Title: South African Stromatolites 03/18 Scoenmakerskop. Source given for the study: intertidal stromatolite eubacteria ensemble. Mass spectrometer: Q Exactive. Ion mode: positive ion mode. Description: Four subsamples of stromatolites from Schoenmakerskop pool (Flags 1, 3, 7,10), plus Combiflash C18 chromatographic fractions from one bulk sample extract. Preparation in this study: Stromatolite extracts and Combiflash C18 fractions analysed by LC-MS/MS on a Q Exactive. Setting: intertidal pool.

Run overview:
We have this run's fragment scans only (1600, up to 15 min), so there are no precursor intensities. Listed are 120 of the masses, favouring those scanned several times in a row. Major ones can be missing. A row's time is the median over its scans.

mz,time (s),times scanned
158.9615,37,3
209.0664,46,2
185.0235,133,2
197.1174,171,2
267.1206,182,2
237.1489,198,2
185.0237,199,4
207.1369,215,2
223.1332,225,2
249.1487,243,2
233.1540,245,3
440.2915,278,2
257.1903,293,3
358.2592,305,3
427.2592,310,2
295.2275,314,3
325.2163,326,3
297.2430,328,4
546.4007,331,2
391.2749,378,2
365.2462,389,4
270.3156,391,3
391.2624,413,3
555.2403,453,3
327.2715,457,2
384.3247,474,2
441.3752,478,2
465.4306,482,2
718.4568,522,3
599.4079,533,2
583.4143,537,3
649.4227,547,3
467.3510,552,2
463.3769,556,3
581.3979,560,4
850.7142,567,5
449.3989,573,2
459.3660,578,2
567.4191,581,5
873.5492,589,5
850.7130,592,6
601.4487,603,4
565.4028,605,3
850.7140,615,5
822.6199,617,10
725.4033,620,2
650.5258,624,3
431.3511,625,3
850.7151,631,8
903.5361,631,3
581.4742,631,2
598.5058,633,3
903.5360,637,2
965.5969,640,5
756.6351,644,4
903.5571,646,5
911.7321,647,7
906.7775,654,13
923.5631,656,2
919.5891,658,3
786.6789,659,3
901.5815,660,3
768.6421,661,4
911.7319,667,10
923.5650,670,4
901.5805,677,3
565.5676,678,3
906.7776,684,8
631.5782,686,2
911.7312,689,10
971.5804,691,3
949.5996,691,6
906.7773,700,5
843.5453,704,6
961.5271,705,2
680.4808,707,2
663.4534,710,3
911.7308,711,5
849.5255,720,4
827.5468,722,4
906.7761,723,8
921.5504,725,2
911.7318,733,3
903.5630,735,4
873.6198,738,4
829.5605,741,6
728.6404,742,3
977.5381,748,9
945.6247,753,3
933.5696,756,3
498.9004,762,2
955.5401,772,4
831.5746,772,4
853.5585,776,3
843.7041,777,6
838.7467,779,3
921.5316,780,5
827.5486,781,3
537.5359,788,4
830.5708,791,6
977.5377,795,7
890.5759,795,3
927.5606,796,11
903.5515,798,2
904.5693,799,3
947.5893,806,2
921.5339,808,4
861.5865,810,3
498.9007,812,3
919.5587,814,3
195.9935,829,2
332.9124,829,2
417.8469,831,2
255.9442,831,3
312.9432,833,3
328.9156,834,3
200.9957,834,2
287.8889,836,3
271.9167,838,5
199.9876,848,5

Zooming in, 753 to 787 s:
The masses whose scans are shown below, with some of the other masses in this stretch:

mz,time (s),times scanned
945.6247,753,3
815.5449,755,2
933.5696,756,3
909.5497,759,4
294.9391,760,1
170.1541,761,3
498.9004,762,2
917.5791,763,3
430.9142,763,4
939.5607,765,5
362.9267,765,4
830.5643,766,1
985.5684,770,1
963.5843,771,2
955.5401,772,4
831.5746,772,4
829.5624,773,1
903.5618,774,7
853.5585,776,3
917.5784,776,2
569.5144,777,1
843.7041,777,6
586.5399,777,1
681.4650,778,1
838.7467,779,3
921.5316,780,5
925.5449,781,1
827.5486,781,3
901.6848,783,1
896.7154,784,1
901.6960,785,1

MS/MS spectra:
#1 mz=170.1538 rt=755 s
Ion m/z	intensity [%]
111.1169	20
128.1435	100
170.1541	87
Likely formula C10H19NO ([M+H]+, ion C10H20NO+).

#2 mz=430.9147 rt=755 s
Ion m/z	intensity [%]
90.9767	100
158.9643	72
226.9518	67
Reads as salt cluster ion.

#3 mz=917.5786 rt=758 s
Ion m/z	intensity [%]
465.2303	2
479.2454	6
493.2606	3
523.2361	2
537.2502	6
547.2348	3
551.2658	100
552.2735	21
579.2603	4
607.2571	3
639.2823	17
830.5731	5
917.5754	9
Best ion formula, uncertain: C56H77N4O7+.
Possible structures for C56H76N4O7 [M+H]+ (probability): C=Cc1c(C)c2cc3nc(c4c5nc(cc6[nH]c(cc1[nH]2)c(C)c6CC)C(C)=C5C(=O)OC4(OC)C(=O)OC)C(CCC(=O)OCC=C(C)CCCC(C)CCCC(C)CCCC(C)C)C3C: 0.12; C=Cc1c2[nH]c(c1C)C=C1N=C(C(=C(O)C(=O)OC)C3=NC(=CC4=NC(=C2)C(C)=C4CC)C(C)=C3C(=O)OC)C(CCC(=O)OCC=C(C)CCCC(C)CCCC(C)CCCC(C)C)C1C: 0.06; other: 0.82

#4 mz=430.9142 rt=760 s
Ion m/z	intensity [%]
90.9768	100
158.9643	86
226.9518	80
Reads as salt cluster ion.

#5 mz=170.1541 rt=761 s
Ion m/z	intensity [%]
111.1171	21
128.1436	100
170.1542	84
Likely formula C10H19NO ([M+H]+, ion C10H20NO+).

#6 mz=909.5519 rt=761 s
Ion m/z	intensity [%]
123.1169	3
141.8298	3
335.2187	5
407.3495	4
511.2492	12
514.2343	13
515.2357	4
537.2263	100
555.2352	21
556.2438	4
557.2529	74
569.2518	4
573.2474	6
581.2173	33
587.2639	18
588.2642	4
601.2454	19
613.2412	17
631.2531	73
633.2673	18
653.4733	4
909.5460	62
Best ion formula, uncertain: C55H74N4NaO6+. This scan alone may not settle the call.

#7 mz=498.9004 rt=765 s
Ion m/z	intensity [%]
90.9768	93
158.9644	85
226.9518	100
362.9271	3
Reads as salt cluster ion.

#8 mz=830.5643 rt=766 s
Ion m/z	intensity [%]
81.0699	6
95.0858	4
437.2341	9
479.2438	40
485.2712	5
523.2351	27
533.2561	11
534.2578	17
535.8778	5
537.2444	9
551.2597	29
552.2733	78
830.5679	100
Low-mass fragments fit 95.0858 C7H11+, 81.0699 C6H9+.

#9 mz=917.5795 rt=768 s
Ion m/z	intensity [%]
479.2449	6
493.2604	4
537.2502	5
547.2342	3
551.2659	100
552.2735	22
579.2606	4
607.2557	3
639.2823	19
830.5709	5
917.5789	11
Best ion formula, uncertain: C56H77N4O7+.
Possible structures for C56H76N4O7 [M+H]+ (probability): C=Cc1c(C)c2cc3nc(c4c5nc(cc6[nH]c(cc1[nH]2)c(C)c6CC)C(C)=C5C(=O)OC4(OC)C(=O)OC)C(CCC(=O)OCC=C(C)CCCC(C)CCCC(C)CCCC(C)C)C3C: 0.12; C=Cc1c2[nH]c(c1C)C=C1N=C(C(=C(O)C(=O)OC)C3=NC(=CC4=NC(=C2)C(C)=C4CC)C(C)=C3C(=O)OC)C(CCC(=O)OCC=C(C)CCCC(C)CCCC(C)CCCC(C)C)C1C: 0.06; other: 0.82

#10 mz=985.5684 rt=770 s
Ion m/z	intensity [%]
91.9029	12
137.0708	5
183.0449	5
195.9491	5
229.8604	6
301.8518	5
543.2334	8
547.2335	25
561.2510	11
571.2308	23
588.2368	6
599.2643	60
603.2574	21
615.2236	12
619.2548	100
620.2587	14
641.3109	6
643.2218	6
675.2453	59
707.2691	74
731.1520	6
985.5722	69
Best ion formula, uncertain: C57H78N4NaO9+. This ion alone may not settle the call.

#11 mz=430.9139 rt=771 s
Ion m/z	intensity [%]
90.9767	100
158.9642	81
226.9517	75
Reads as salt cluster ion.

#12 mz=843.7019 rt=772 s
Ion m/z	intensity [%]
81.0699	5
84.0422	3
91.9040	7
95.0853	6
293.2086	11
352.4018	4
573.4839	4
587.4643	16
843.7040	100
Best ion formula, uncertain: C51H96NaO7+.

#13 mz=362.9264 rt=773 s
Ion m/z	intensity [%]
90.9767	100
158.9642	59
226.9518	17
Reads as salt cluster ion.

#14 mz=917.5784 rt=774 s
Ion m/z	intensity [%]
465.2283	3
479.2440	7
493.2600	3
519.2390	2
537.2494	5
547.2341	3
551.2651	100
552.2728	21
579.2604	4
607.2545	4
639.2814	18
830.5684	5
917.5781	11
Best ion formula, uncertain: C56H77N4O7+.
Possible structures for C56H76N4O7 [M+H]+ (probability): C=Cc1c(C)c2cc3nc(c4c5nc(cc6[nH]c(cc1[nH]2)c(C)c6CC)C(C)=C5C(=O)OC4(OC)C(=O)OC)C(CCC(=O)OCC=C(C)CCCC(C)CCCC(C)CCCC(C)C)C3C: 0.12; C=Cc1c2[nH]c(c1C)C=C1N=C(C(=C(O)C(=O)OC)C3=NC(=CC4=NC(=C2)C(C)=C4CC)C(C)=C3C(=O)OC)C(CCC(=O)OCC=C(C)CCCC(C)CCCC(C)CCCC(C)C)C1C: 0.06; other: 0.82

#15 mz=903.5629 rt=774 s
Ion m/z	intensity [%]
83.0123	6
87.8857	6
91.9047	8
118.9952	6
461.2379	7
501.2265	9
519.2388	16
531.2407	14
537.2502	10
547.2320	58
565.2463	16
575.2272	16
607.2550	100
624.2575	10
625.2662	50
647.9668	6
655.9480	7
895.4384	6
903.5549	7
Likely formula C55H74N4O7 ([M+H]+, ion C55H75N4O7+). Class: Tetrapyrroles and derivatives.
Possible structures for C55H74N4O7 [M+H]+ (probability): C=Cc1c(C)c2cc3nc(c4c5nc(cc6[nH]c(cc1[nH]2)c(C)c6CC)C(C)=C5C(=O)OC4(O)C(=O)OC)C(CCC(=O)OCC=C(C)CCCC(C)CCCC(C)CCCC(C)C)C3C: 0.29; C=Cc1c(C)c2cc3nc(c4c5[nH]c(cc6nc(cc1[nH]2)C(CO)=C6CC)c(C)c5C(=O)C4(O)C(=O)OC)C(CCC(=O)OCC=C(C)CCCC(C)CCCC(C)CCCC(C)C)C3C (in silico): 0.09; other: 0.62

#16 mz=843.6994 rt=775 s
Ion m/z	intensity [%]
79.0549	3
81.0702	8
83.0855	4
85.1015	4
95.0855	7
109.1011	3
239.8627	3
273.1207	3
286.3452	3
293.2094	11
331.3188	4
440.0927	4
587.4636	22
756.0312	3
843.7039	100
Low-mass fragments fit 109.1011 C8H13+, 95.0855 C7H11+, 85.1015 C6H13+, 83.0855 C6H11+, 81.0702 C6H9+.

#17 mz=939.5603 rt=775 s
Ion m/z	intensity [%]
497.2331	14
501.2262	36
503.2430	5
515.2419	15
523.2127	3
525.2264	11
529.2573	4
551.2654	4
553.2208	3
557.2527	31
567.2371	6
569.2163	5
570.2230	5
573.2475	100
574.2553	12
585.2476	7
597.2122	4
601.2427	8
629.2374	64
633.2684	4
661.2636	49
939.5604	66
Likely formula C56H76N4O7 ([M+Na]+, ion C56H76N4NaO7+). Class: Tetrapyrroles and derivatives. This ion alone may not settle the call.

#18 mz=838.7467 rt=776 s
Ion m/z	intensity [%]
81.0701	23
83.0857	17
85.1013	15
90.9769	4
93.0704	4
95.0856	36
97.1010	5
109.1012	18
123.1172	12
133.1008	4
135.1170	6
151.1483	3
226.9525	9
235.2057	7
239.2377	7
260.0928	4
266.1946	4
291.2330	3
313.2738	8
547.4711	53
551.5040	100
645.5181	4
Best ion formula, uncertain: C51H100NO7+.

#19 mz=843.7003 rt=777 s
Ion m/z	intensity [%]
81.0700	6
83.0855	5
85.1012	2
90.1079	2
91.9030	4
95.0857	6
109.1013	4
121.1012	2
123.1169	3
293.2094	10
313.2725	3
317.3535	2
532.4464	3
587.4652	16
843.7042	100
Best ion formula, uncertain: C51H96NaO7+.

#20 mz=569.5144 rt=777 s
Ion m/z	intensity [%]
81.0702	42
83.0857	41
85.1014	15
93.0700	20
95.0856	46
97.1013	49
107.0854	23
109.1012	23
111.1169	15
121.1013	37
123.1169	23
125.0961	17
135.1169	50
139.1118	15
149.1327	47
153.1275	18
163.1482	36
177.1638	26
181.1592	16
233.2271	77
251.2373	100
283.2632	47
Best ion formula, uncertain: C35H69O5+.

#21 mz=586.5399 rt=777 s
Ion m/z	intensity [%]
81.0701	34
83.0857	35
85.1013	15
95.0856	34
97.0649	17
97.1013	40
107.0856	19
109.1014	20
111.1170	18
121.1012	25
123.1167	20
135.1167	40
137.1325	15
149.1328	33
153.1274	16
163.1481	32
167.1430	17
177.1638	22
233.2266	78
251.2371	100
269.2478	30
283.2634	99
Likely formula C35H68O5 ([M+NH4]+, ion C35H72NO5+). Class: Fatty Acyls.

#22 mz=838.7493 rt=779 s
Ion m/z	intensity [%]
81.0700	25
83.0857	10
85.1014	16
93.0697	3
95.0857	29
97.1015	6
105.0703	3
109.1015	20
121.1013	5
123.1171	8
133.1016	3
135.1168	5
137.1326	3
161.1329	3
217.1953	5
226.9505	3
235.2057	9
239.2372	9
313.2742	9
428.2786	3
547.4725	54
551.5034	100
Best ion formula, uncertain: C51H100NO7+.

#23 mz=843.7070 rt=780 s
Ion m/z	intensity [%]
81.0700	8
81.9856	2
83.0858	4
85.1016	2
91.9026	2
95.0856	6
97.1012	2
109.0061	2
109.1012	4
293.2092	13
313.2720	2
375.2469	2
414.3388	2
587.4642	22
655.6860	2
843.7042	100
Best ion formula, uncertain: C51H96NaO7+.

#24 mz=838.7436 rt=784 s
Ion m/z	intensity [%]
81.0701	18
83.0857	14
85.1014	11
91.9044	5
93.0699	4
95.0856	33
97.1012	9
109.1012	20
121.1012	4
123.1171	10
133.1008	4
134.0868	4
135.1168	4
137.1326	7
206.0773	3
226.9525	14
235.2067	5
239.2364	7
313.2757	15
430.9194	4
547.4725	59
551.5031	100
Low-mass fragments fit 109.1012 C8H13+, 95.0856 C7H11+, 85.1014 C6H13+, 83.0857 C6H11+, 81.0701 C6H9+.

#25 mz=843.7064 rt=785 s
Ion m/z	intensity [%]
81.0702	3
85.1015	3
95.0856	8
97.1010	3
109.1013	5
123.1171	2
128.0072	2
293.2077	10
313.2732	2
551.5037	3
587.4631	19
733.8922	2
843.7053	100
Best ion formula, uncertain: C51H96NaO7+.

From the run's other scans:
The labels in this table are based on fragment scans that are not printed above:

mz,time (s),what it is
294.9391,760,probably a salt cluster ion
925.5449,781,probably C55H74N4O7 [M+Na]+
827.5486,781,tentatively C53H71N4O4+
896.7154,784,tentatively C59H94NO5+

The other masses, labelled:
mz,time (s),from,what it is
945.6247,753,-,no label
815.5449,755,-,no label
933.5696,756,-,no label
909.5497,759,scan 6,tentatively C55H74N4NaO6+
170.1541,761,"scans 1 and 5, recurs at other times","probably C10H19NO [M+H]+ (perhaps background, or a peak's tail)"
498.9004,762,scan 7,probably a salt cluster ion
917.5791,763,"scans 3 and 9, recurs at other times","tentatively C56H77N4O7+ (perhaps background, or a peak's tail)"
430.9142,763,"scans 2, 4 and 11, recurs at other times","probably a salt cluster ion (perhaps background, or a peak's tail)"
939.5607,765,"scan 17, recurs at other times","probably C56H76N4O7 [M+Na]+ (perhaps background, or a peak's tail)"
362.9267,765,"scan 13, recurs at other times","probably a salt cluster ion (perhaps background, or a peak's tail)"
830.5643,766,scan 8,no label
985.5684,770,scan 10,tentatively C57H78N4NaO9+
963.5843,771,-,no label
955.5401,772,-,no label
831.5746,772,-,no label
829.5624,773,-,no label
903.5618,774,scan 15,probably C55H74N4O7 [M+H]+
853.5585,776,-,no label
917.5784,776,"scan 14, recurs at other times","tentatively C56H77N4O7+ (perhaps background, or a peak's tail)"
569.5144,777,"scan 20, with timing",probably [M+H]+ of the molecule that gives 586.5399 (C35H68O5)
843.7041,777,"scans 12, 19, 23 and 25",tentatively C51H96NaO7+
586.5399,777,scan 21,probably C35H68O5 [M+NH4]+
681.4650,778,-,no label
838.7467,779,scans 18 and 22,tentatively C51H100NO7+
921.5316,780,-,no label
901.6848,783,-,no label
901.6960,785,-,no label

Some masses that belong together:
- At 777 s, 2 masses probably come from one molecule, C35H68O5: 586.5399 [M+NH4]+ and 569.5144 [M+H]+.